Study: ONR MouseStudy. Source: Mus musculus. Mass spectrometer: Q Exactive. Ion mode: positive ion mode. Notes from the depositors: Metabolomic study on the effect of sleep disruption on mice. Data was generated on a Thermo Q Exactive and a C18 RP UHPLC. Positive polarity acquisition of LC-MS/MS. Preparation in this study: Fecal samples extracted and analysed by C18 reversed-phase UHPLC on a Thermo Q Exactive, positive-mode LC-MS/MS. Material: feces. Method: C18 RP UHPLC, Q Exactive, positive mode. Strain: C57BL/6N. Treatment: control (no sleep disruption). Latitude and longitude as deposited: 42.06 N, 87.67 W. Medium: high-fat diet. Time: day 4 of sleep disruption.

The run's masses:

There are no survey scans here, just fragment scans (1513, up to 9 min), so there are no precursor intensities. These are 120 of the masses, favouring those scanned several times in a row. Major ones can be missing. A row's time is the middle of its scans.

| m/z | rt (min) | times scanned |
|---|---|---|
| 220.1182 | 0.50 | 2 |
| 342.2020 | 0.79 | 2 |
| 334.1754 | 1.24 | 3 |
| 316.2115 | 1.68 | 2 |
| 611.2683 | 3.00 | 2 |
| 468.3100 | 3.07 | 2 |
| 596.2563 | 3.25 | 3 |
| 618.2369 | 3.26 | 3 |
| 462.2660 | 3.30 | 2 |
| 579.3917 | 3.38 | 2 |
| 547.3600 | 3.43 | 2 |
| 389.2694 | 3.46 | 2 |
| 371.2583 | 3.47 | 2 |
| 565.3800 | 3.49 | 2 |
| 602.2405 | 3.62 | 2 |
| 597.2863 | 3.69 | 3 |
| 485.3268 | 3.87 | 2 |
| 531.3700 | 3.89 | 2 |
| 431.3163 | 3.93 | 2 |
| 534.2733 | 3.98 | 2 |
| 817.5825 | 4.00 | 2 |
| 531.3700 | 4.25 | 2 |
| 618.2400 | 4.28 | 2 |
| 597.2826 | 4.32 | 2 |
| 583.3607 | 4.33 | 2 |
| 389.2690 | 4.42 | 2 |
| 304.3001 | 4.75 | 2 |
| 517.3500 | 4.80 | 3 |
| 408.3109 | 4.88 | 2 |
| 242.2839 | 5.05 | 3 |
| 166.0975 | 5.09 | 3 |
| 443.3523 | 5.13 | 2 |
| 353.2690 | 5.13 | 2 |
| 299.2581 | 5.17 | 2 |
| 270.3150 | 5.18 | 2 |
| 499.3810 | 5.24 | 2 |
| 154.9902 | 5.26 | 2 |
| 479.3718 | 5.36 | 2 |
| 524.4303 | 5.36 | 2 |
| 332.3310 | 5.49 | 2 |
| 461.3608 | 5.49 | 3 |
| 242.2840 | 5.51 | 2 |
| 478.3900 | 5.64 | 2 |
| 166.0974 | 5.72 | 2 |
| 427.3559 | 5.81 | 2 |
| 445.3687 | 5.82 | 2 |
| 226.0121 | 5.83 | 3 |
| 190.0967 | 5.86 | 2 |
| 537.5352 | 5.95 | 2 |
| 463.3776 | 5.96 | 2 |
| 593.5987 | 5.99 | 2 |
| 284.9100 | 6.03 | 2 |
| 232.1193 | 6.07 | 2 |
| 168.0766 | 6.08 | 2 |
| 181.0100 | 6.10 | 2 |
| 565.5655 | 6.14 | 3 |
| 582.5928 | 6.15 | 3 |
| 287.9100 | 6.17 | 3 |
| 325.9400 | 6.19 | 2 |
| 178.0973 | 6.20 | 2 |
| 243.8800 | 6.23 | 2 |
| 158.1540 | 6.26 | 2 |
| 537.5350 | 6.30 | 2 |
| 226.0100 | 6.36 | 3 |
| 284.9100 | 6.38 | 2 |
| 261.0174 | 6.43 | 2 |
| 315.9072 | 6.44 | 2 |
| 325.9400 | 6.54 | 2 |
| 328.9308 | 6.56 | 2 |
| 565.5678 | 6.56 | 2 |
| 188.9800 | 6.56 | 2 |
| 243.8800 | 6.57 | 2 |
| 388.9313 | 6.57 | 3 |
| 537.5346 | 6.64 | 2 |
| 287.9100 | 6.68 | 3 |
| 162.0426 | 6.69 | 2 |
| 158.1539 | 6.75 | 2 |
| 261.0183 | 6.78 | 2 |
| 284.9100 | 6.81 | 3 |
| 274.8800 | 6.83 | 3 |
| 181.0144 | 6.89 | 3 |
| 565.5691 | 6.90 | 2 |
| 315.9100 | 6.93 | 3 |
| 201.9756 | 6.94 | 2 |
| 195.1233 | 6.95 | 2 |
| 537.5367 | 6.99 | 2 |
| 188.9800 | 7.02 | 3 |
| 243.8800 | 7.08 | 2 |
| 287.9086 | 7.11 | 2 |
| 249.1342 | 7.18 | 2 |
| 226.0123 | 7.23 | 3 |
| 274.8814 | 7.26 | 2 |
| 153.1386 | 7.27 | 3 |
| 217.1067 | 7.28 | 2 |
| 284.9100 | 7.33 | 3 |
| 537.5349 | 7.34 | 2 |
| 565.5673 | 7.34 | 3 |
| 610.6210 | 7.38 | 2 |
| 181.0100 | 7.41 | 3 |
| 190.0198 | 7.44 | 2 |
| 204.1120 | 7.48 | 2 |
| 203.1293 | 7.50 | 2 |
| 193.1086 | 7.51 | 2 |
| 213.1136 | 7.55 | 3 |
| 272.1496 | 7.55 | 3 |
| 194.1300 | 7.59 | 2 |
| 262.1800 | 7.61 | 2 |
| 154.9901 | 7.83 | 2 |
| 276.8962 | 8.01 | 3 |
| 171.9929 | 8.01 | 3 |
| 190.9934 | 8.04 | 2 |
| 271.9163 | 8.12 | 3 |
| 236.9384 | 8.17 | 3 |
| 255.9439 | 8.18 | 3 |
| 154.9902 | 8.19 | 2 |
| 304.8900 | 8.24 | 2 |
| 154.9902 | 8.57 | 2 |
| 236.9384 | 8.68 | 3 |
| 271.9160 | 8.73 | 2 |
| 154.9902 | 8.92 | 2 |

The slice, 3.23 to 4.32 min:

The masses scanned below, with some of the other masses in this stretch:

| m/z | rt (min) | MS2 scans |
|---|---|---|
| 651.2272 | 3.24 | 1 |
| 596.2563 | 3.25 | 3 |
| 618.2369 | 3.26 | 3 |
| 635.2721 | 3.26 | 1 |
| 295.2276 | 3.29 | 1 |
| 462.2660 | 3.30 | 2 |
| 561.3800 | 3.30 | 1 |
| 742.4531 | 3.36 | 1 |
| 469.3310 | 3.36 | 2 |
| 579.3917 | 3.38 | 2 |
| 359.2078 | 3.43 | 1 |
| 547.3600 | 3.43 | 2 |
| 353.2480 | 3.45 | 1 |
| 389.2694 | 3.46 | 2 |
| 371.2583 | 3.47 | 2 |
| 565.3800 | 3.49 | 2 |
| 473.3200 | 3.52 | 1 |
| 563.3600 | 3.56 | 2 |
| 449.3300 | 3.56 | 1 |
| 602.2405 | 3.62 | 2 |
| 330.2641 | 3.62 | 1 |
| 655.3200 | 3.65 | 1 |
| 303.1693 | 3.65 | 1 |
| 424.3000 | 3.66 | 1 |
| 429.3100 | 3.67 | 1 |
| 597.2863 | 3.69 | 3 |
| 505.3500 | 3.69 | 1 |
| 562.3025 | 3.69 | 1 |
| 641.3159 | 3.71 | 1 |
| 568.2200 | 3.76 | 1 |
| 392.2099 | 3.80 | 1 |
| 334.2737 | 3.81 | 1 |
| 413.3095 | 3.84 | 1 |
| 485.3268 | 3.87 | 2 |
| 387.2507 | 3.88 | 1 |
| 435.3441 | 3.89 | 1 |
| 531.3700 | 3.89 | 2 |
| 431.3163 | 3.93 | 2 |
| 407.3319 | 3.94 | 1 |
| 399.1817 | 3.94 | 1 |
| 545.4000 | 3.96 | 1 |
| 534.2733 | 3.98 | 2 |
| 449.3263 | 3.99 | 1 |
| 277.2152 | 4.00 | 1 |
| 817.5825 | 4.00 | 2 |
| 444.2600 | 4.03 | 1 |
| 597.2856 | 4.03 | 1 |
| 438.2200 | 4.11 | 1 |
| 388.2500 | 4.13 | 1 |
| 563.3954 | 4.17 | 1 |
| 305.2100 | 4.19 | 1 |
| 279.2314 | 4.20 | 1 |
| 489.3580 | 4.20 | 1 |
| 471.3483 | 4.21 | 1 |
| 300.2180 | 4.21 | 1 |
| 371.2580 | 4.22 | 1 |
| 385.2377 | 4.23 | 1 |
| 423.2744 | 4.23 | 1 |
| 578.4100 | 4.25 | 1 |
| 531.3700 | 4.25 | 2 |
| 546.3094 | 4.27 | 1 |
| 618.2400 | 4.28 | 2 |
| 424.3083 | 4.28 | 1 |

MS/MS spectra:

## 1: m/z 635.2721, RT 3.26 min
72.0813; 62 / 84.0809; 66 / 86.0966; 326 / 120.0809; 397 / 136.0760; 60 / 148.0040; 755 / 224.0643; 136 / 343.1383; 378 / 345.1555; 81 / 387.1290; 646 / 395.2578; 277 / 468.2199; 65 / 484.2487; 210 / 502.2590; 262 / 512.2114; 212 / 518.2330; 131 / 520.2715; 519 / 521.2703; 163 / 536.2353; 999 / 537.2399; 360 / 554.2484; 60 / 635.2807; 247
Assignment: Low-mass fragments fit 120.0809 C8H10N+, 86.0966 C5H12N+, 84.0809 C5H10N+, 72.0813 C4H10N+. Often a marker: 120.0809 (phenylalanine immonium), 86.0966 (leucine or isoleucine immonium); isomers are possible.

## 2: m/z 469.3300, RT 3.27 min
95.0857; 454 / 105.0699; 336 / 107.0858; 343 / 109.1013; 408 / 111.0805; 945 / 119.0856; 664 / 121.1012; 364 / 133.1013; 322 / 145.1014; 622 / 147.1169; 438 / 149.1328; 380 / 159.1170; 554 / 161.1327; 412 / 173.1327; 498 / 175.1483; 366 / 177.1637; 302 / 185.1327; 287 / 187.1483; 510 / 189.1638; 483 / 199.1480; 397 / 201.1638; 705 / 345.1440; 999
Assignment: Composition C30H45O4+; not identified further. Likely class: Prenol lipids.
Fragment ions: 95.0857 C7H11+ | 105.0699 C8H9+ | 107.0858 C8H11+ | 109.1013 C8H13+ | 111.0805 C7H11O+ | 119.0856 C9H11+ | 121.1012 C9H13+ | 133.1013 C10H13+ | 145.1014 C11H13+ | 147.1169 C11H15+ | 149.1328 C11H17+ | 159.1170 C12H15+ | 161.1327 C12H17+ | 173.1327 C13H17+ | 175.1483 C13H19+ | 177.1637 C13H21+ | 185.1327 C14H17+ | 187.1483 C14H19+ | 189.1638 C14H21+ | 199.1480 C15H19+ | 201.1638 C15H21+

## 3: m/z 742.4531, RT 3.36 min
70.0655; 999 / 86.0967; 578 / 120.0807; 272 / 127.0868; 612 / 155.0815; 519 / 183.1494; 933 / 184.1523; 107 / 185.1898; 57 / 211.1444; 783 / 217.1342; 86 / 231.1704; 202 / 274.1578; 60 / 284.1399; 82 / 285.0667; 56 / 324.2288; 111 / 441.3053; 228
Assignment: Ion C38H60N7O8+, likely [M+H]+ of C38H59N7O8; structure open. Likely class: Polypeptides. A better scan would help confirm this.
Fragment ions: 70.0655 C4H8N+ | 86.0967 C5H12N+ | 120.0807 C8H10N+ | 127.0868 C6H11N2O+ | 155.0815 C7H11N2O2+ | 183.1494 C10H19N2O+ | 185.1898 C12H25O+ | 211.1444 C11H19N2O2+ | 217.1342 C13H17N2O+ | 231.1704 C11H23N2O3+ | 274.1578 C20H20N+ | 284.1399 C16H18N3O2+ | 324.2288 C17H30N3O3+
Ranked candidates for C38H59N7O8 [M+H]+: CCC(C)C(NC(=O)C(NC(=O)C1CCCN1C(=O)C(Cc1ccccc1)NC(=O)C1CCCN1C(=O)CN)C(C)CC)C(=O)NC(C(=O)O)C(C)C, p=39% | CCC(C)C(NC(=O)C1CCCN1C(=O)C(Cc1ccccc1)NC(=O)C1CCCN1C(=O)CN)C(=O)NC(CC(C)C)C(=O)NC(C(=O)O)C(C)C, p=10% | none of these, p=51%

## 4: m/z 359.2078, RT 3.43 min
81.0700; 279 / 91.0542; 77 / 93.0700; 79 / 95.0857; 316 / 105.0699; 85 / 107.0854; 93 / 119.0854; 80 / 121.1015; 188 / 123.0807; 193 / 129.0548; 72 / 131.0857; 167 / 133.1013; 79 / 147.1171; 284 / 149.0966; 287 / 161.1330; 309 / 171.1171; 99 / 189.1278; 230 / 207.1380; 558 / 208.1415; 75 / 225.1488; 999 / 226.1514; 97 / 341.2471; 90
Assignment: Tentative composition C18H31O7+.
Fragment ions: 81.0700 C6H9+ | 91.0542 C7H7+ | 93.0700 C7H9+ | 95.0857 C7H11+ | 105.0699 C8H9+ | 107.0854 C8H11+ | 119.0854 C9H11+ | 121.1015 C9H13+ | 123.0807 C8H11O+ | 129.0548 C6H9O3+ | 131.0857 C10H11+ | 133.1013 C10H13+ | 147.1171 C11H15+ | 149.0966 C10H13O+ | 161.1330 C12H17+ | 171.1171 C13H15+ | 189.1278 C13H17O+ | 207.1380 C13H19O2+ | 225.1488 C13H21O3+

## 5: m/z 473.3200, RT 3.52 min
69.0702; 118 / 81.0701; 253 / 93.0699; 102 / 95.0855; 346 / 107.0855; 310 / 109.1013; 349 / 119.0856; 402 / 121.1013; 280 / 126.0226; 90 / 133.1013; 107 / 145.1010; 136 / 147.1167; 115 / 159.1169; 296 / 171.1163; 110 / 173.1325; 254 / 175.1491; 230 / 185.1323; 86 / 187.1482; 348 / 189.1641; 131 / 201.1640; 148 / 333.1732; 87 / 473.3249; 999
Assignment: Low-mass fragments fit 173.1325 C13H17+, 159.1169 C12H15+, 147.1167 C11H15+, 145.1010 C11H13+, 133.1013 C10H13+, 121.1013 C9H13+, 119.0856 C9H11+, 109.1013 C8H13+, 107.0855 C8H11+, 95.0855 C7H11+, 93.0699 C7H9+, 81.0701 C6H9+, 69.0702 C5H9+. Ranked ion formulas (unconfirmed): C28H45N2O2S+ 0.15.

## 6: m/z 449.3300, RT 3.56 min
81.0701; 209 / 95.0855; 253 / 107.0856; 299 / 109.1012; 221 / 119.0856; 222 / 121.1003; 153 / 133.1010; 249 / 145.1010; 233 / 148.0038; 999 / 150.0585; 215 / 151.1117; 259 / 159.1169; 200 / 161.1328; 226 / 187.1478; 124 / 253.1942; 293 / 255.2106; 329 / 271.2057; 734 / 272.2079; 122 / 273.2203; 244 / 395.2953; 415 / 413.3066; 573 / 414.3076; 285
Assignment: Low-mass fragments fit 161.1328 C12H17+, 159.1169 C12H15+, 145.1010 C11H13+, 133.1010 C10H13+, 119.0856 C9H11+, 109.1012 C8H13+, 107.0856 C8H11+, 95.0855 C7H11+, 81.0701 C6H9+.

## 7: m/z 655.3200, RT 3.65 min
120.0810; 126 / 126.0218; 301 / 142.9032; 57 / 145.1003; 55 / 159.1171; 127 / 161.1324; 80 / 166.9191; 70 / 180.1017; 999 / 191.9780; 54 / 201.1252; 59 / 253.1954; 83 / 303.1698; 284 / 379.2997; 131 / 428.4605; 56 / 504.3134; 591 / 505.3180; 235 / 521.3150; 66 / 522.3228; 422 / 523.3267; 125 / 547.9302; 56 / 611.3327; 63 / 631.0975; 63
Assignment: Low-mass fragments fit 161.1324 C12H17+, 159.1171 C12H15+, 120.0810 C8H10N+.

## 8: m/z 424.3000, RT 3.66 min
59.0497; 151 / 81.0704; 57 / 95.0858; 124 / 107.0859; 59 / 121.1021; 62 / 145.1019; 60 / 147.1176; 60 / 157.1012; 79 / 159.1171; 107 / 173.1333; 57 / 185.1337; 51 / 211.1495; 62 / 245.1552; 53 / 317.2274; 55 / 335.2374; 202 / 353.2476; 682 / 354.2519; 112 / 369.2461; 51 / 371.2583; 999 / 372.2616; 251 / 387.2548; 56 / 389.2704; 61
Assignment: Low-mass fragments fit 173.1333 C13H17+, 159.1171 C12H15+, 157.1012 C12H13+, 147.1176 C11H15+, 145.1019 C11H13+, 121.1021 C9H13+, 107.0859 C8H11+, 95.0858 C7H11+, 81.0704 C6H9+, 59.0497 C3H7O+.

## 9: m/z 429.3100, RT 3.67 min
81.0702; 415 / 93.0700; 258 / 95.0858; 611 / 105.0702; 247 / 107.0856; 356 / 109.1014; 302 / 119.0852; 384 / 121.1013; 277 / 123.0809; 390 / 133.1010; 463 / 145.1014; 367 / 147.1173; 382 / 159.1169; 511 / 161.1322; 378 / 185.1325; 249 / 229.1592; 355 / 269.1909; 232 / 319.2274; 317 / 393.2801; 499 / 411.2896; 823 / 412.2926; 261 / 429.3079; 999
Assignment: Low-mass fragments fit 161.1322 C12H17+, 159.1169 C12H15+, 147.1173 C11H15+, 145.1014 C11H13+, 133.1010 C10H13+, 121.1013 C9H13+, 119.0852 C9H11+, 109.1014 C8H13+, 107.0856 C8H11+, 105.0702 C8H9+, 95.0858 C7H11+, 93.0700 C7H9+, 81.0702 C6H9+.

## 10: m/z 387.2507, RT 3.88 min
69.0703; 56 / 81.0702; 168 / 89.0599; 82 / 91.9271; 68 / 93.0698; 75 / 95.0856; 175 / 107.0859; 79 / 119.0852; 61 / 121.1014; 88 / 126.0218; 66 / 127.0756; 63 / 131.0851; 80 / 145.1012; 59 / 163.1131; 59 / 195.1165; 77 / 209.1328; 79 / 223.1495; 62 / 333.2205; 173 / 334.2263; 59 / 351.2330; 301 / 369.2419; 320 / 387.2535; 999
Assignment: Tentative composition C24H35O4+. Likely class: Steroids and steroid derivatives.
Fragment ions: 69.0703 C5H9+ | 81.0702 C6H9+ | 93.0698 C7H9+ | 95.0856 C7H11+ | 107.0859 C8H11+ | 119.0852 C9H11+ | 121.1014 C9H13+ | 127.0756 C7H11O2+ | 131.0851 C10H11+ | 145.1012 C11H13+ | 195.1165 C15H15+ | 209.1328 C16H17+ | 223.1495 C17H19+ | 333.2205 C24H29O+ loss of 3 H2O | 351.2330 C24H31O2+ loss of 2 H2O | 369.2419 C24H33O3+ loss of H2O | 387.2535 C24H35O4+ precursor

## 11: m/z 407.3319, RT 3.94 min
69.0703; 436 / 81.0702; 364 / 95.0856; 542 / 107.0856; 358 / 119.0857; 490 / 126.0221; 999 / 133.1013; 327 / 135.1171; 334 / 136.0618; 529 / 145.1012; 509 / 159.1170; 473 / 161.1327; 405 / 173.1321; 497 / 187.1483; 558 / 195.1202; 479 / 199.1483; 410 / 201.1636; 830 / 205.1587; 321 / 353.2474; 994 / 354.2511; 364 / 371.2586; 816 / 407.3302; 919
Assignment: Low-mass fragments fit 173.1321 C13H17+, 161.1327 C12H17+, 159.1170 C12H15+, 145.1012 C11H13+, 135.1171 C10H15+, 133.1013 C10H13+, 119.0857 C9H11+, 107.0856 C8H11+, 95.0856 C7H11+, 81.0702 C6H9+, 69.0703 C5H9+.

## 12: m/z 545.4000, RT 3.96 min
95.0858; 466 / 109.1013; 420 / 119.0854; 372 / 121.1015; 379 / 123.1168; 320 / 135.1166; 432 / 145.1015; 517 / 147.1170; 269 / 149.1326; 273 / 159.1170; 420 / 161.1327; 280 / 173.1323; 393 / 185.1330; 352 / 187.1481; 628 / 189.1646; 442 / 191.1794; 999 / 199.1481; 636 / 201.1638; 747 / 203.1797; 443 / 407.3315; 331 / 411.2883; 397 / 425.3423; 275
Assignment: Low-mass fragments fit 173.1323 C13H17+, 161.1327 C12H17+, 159.1170 C12H15+, 149.1326 C11H17+, 147.1170 C11H15+, 145.1015 C11H13+, 135.1166 C10H15+, 123.1168 C9H15+, 121.1015 C9H13+, 119.0854 C9H11+, 109.1013 C8H13+, 95.0858 C7H11+. Ranked ion formulas (unconfirmed): C37H53O3+ 0.45.

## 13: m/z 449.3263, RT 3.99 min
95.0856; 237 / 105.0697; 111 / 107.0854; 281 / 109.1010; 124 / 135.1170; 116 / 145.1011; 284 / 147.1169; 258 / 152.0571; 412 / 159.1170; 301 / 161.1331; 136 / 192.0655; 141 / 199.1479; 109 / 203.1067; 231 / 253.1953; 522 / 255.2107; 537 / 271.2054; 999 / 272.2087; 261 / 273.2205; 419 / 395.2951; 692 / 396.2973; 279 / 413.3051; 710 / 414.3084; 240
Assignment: Composition C27H45O5+; not identified further.
Fragment ions: 95.0856 C7H11+ | 105.0697 C8H9+ | 107.0854 C8H11+ | 109.1010 C8H13+ | 135.1170 C10H15+ | 145.1011 C11H13+ | 147.1169 C11H15+ | 159.1170 C12H15+ | 161.1331 C12H17+ | 199.1479 C15H19+ | 203.1067 C13H15O2+ | 255.2107 C19H27+ | 271.2054 C19H27O+ | 273.2205 C19H29O+ | 395.2951 C27H39O2+ loss of 3 H2O | 413.3051 C27H41O3+ loss of 2 H2O
Ranked candidates: CC(CCC(O)C(C)C1C(O)CC2C3C(O)CC4CC(O)CCC4(C)C3CCC21C)C(=O)O as [M+H-H2O]+, p=17% | CC(CCC(O)C(C)C1CCC2C3C(O)CC4CC(O)CCC4(C)C3CC(O)C12C)C(=O)O as [M+H-H2O]+, p=9% | CC1CCC(C(C)C2CCC3C4C(O)CC5CC(O)CCC5(C)C4CC(O)C23C)OC1=O as [M+H]+, p=3% | CC(CCC(O)C(C)C(=O)O)C1C(O)CC2C3C(O)CC4CC(O)CCC4(C)C3CCC21C as [M+H-H2O]+, p=3% | none of these, p=68%

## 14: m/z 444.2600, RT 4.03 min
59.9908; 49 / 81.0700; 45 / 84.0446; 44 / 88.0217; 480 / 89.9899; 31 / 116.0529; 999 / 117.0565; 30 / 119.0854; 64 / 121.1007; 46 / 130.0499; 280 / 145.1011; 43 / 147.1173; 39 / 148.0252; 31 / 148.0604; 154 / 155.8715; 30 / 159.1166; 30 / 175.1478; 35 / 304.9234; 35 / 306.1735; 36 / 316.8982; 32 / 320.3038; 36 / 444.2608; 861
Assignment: Low-mass fragments fit 130.0499 C5H8NO3+, 119.0854 C9H11+.

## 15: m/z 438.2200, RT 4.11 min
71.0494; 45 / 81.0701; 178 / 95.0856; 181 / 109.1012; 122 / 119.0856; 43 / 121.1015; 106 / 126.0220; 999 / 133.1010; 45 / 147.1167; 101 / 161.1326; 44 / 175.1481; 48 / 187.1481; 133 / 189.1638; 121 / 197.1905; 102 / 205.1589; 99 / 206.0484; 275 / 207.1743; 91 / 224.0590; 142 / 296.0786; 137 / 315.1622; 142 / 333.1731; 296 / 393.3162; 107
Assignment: Low-mass fragments fit 147.1167 C11H15+, 121.1015 C9H13+, 109.1012 C8H13+, 95.0856 C7H11+, 81.0701 C6H9+. Ranked ion formulas (unconfirmed): C25H32N3O2S+ 0.25.

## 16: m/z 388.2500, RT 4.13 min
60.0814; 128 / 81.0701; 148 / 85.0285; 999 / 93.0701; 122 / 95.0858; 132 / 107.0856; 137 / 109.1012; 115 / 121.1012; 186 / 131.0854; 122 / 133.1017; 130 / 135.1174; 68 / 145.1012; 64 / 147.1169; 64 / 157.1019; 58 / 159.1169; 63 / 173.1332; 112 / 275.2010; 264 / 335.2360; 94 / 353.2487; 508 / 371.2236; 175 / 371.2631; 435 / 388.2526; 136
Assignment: Mass differences fit NH3 to 371.2236. Low-mass fragments fit 173.1332 C13H17+, 159.1169 C12H15+, 157.1019 C12H13+, 147.1169 C11H15+, 145.1012 C11H13+, 135.1174 C10H15+, 133.1017 C10H13+, 131.0854 C10H11+, 121.1012 C9H13+, 109.1012 C8H13+, 107.0856 C8H11+, 95.0858 C7H11+, 93.0701 C7H9+, 85.0285 C4H5O2+, 81.0701 C6H9+, 60.0814 C3H10N+. Often a marker: 85.0285 (the acylcarnitine marker); isomers are possible.

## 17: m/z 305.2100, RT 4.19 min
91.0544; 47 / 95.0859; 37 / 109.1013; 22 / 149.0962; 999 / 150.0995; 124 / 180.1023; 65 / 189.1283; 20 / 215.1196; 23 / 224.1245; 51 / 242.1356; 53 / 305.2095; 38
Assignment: Ion C19H29O3+, likely [M+H]+ of C19H28O3; structure open.
Fragment ions: 91.0544 C7H7+ | 149.0962 C10H13O+ | 305.2095 C19H29O3+ precursor
Ranked candidates for C19H28O3 [M+H]+: Cc1cc(C)c2c(c1C)OC(C)(CCCC(C)C(=O)O)CC2 (in silico), p=15% | none of these, p=85%

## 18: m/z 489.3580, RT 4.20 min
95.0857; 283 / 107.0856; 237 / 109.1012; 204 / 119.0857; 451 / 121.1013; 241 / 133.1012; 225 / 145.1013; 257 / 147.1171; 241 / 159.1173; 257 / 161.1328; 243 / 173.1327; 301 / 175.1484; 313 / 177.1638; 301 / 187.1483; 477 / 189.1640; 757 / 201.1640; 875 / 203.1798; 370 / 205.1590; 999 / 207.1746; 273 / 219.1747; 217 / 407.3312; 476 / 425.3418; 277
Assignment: Tentative: euscaphic acid (C30H48O5, [M+H]+), CC1CCC2(C(=O)O)CCC3(C)C(=CCC4C5(C)CC(O)C(O)C(C)(C)C5CCC43C)C2C1(C)O, or a close isomer. The isomer arjunic acid (CC1(C)CCC2(C(=O)O)CCC3(C)C(=CCC4C5(C)CC(O)C(O)C(C)(C)C5CCC43C)C2C1O) fits about as well. Belongs to Prenol lipids.
Fragment ions: 107.0856 C8H11+ | 109.1012 C8H13+ | 119.0857 C9H11+ | 121.1013 C9H13+ | 133.1012 C10H13+ | 145.1013 C11H13+ | 147.1171 C11H15+ | 159.1173 C12H15+ | 161.1328 C12H17+ | 173.1327 C13H17+ | 175.1484 C13H19+ | 177.1638 C13H21+ | 187.1483 C14H19+ | 189.1640 C14H21+ | 201.1640 C15H21+ | 205.1590 C14H21O+ | 207.1746 C14H23O+ | 219.1747 C15H23O+ | 407.3312 C29H43O+ | 425.3418 C29H45O2+ loss of CH2O2 + H2O

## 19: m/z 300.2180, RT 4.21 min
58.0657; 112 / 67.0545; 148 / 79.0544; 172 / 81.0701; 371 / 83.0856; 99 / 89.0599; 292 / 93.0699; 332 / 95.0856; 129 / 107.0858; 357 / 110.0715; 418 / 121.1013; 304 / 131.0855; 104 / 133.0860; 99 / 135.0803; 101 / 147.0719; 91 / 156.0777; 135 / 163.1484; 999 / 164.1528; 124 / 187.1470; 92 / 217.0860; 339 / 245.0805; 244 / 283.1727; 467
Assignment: Ion C16H30NO4+, likely [M+NH4]+ of C16H26O4; structure open.
Fragment ions: 67.0545 C5H7+ | 79.0544 C6H7+ | 81.0701 C6H9+ | 83.0856 C6H11+ | 93.0699 C7H9+ | 95.0856 C7H11+ | 107.0858 C8H11+ | 121.1013 C9H13+ | 131.0855 C10H11+ | 135.0803 C9H11O+ | 163.1484 C12H19+ | 187.1470 C14H19+

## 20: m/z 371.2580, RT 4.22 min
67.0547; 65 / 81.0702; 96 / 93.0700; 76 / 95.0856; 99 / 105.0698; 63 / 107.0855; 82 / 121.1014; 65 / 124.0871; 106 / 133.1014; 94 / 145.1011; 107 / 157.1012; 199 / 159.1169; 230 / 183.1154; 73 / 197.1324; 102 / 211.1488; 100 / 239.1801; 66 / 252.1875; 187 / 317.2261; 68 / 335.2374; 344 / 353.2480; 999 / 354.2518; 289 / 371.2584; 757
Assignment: Level 3: related to the [M+H-H2O]+ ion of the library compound, CC(C=CC(=O)O)C1CCC2C3C(O)CC4CC(O)CCC4(C)C3CCC12C, with -H2 (-2.0157 Da). Ion formula C24H35O3+. The formula is firmer than the structure.
Fragment ions: 93.0700 C7H9+ | 95.0856 C7H11+ | 105.0698 C8H9+ | 107.0855 C8H11+ | 121.1014 C9H13+ | 133.1014 C10H13+ | 145.1011 C11H13+ | 157.1012 C12H13+ | 159.1169 C12H15+ | 197.1324 C15H17+ | 211.1488 C16H19+ | 239.1801 C18H23+ | 252.1875 C19H24+• | 317.2261 C24H29+ loss of 3 H2O | 335.2374 C24H31O+ loss of 2 H2O | 353.2480 C24H33O2+ loss of H2O | 371.2584 C24H35O3+ precursor

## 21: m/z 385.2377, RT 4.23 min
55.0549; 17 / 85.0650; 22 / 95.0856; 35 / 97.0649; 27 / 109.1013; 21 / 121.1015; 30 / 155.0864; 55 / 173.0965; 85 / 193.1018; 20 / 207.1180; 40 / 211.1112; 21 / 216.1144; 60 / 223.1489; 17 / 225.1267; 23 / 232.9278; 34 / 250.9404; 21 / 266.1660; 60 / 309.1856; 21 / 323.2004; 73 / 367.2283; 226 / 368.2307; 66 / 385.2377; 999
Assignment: Composition C24H33O4+; not identified further.
Fragment ions: 55.0549 C4H7+ | 85.0650 C5H9O+ | 95.0856 C7H11+ | 97.0649 C6H9O+ | 109.1013 C8H13+ | 121.1015 C9H13+ | 155.0864 C12H11+ | 173.0965 C12H13O+ | 193.1018 C15H13+ | 207.1180 C16H15+ | 211.1112 C15H15O+ | 216.1144 C14H16O2+• | 223.1489 C17H19+ | 225.1267 C16H17O+ | 266.1660 C19H22O+• | 309.1856 C21H25O2+ loss of C3H8O2 | 323.2004 C22H27O2+ loss of C2H6O2 | 367.2283 C24H31O3+ loss of H2O | 385.2377 C24H33O4+ precursor

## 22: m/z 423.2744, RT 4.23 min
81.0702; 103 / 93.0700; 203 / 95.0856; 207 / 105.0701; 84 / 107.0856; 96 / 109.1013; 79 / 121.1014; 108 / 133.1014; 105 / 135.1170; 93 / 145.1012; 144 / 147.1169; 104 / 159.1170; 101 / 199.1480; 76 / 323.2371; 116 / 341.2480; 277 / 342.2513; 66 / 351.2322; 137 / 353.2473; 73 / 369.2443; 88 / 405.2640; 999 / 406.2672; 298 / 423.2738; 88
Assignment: Ion C24H39O6+, likely [M+H]+ of C24H38O6; structure open.
Fragment ions: 81.0702 C6H9+ | 93.0700 C7H9+ | 95.0856 C7H11+ | 105.0701 C8H9+ | 107.0856 C8H11+ | 109.1013 C8H13+ | 121.1014 C9H13+ | 133.1014 C10H13+ | 135.1170 C10H15+ | 145.1012 C11H13+ | 147.1169 C11H15+ | 159.1170 C12H15+ | 199.1480 C15H19+ | 323.2371 C23H31O+ | 341.2480 C23H33O2+ | 351.2322 C24H31O2+ | 369.2443 C24H33O3+ loss of 3 H2O | 405.2640 C24H37O5+ loss of H2O | 423.2738 C24H39O6+ precursor

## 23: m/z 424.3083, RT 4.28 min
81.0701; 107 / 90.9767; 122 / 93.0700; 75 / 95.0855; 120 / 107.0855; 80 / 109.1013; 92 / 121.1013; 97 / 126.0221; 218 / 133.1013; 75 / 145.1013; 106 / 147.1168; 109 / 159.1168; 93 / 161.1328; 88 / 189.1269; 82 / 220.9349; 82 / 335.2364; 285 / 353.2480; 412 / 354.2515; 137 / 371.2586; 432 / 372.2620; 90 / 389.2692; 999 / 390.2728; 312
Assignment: [M+NH4]+ of C24H38O5; probably CC(CCC(=O)O)C1CCC2C3C(=O)C(O)C4CC(O)CCC4(C)C3CCC12C or a near isomer.
Fragment ions: 81.0701 C6H9+ | 93.0700 C7H9+ | 95.0855 C7H11+ | 107.0855 C8H11+ | 109.1013 C8H13+ | 121.1013 C9H13+ | 133.1013 C10H13+ | 145.1013 C11H13+ | 147.1168 C11H15+ | 159.1168 C12H15+ | 161.1328 C12H17+ | 189.1269 C13H17O+ | 335.2364 C24H31O+ | 353.2480 C24H33O2+ | 371.2586 C24H35O3+ loss of 2 H2O + NH3 | 389.2692 C24H37O4+ loss of H2O + NH3
Ranked candidates for C24H38O5 [M+NH4]+: CC(CCC(=O)O)C1CCC2C3C(=O)C(O)C4CC(O)CCC4(C)C3CCC12C, p=14% | none of these, p=86%

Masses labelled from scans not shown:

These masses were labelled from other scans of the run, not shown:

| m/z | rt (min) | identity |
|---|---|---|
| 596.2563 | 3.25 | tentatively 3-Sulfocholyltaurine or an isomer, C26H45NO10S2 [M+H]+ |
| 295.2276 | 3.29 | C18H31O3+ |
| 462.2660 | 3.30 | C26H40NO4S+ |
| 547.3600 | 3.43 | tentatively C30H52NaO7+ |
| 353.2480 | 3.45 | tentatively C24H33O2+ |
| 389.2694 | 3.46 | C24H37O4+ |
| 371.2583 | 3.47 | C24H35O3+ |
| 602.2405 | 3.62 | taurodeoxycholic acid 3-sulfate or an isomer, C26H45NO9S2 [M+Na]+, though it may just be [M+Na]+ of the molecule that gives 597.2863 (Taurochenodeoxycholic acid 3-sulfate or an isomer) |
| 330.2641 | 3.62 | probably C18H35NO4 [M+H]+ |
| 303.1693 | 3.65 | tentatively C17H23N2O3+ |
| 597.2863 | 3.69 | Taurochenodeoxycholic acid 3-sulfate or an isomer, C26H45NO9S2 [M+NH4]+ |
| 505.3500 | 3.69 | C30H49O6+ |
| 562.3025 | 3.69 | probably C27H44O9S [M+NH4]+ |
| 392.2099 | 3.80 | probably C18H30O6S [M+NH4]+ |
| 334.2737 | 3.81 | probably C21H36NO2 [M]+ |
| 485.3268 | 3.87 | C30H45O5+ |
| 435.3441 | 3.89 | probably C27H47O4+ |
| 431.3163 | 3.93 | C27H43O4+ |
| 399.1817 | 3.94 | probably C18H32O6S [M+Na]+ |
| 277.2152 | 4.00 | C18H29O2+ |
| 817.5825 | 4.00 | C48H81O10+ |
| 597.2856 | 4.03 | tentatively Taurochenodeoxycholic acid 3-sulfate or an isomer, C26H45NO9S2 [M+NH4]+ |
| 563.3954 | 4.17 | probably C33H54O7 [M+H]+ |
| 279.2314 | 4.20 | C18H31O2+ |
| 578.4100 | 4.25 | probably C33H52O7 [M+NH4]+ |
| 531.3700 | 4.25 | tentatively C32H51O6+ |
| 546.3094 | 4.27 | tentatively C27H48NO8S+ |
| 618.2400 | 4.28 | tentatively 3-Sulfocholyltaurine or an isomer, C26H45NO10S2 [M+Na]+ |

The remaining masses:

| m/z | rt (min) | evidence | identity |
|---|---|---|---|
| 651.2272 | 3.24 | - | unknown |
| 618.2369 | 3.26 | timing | probably [M+Na]+ of the molecule that gives 596.2563 (tentatively 3-Sulfocholyltaurine or an isomer) |
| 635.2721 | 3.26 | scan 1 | unknown |
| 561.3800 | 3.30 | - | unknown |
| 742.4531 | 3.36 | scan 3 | probably C38H59N7O8 [M+H]+ |
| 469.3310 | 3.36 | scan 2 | C30H45O4+ |
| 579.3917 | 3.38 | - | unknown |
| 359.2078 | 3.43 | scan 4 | tentatively C18H31O7+ |
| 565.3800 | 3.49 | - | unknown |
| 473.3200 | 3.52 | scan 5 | unknown |
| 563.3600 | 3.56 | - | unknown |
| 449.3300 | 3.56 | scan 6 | unknown |
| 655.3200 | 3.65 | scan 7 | unknown |
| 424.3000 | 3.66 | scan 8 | unknown |
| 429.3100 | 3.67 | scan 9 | unknown |
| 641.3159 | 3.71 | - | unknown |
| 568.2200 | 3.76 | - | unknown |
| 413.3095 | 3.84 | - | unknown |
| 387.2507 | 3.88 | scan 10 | tentatively C24H35O4+ |
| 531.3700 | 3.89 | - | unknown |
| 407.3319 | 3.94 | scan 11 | unknown |
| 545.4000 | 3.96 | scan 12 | unknown |
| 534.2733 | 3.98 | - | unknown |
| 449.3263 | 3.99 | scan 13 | C27H45O5+ |
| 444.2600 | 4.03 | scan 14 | unknown |
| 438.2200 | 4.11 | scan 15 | unknown |
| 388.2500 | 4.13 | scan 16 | unknown |
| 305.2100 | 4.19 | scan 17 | probably C19H28O3 [M+H]+ |
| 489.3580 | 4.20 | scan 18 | tentatively euscaphic acid or an isomer, C30H48O5 [M+H]+ |
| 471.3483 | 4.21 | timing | probably [M+H-H2O]+ of the molecule that gives 489.3580 (tentatively euscaphic acid or an isomer) |
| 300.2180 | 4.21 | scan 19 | probably C16H26O4 [M+NH4]+ |
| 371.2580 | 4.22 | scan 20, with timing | probably [M+H-2H2O]+ of the molecule that gives 424.3083 (C24H38O5) |
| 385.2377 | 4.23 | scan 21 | C24H33O4+ |
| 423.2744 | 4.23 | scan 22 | probably C24H38O6 [M+H]+ |
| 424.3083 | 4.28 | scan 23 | likely CC(CCC(=O)O)C1CCC2C3C(=O)C(O)C4CC(O)CCC4(C)C3CCC12C or an isomer, C24H38O5 [M+NH4]+ |

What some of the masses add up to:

- At 3.25 min, 2 masses probably come from one molecule, tentatively 3-Sulfocholyltaurine or an isomer (C26H45NO10S2): 596.2563 [M+H]+ and 618.2369 [M+Na]+.
- At 4.20 min, 2 masses probably come from one molecule, tentatively euscaphic acid or an isomer (C30H48O5): 489.3580 [M+H]+ and 471.3483 [M+H-H2O]+.
- At 4.28 min, 2 masses probably come from one molecule, likely CC(CCC(=O)O)C1CCC2C3C(=O)C(O)C4CC(O)CCC4(C)C3CCC12C or an isomer (C24H38O5): 424.3083 [M+NH4]+ and 371.2580 [M+H-2H2O]+.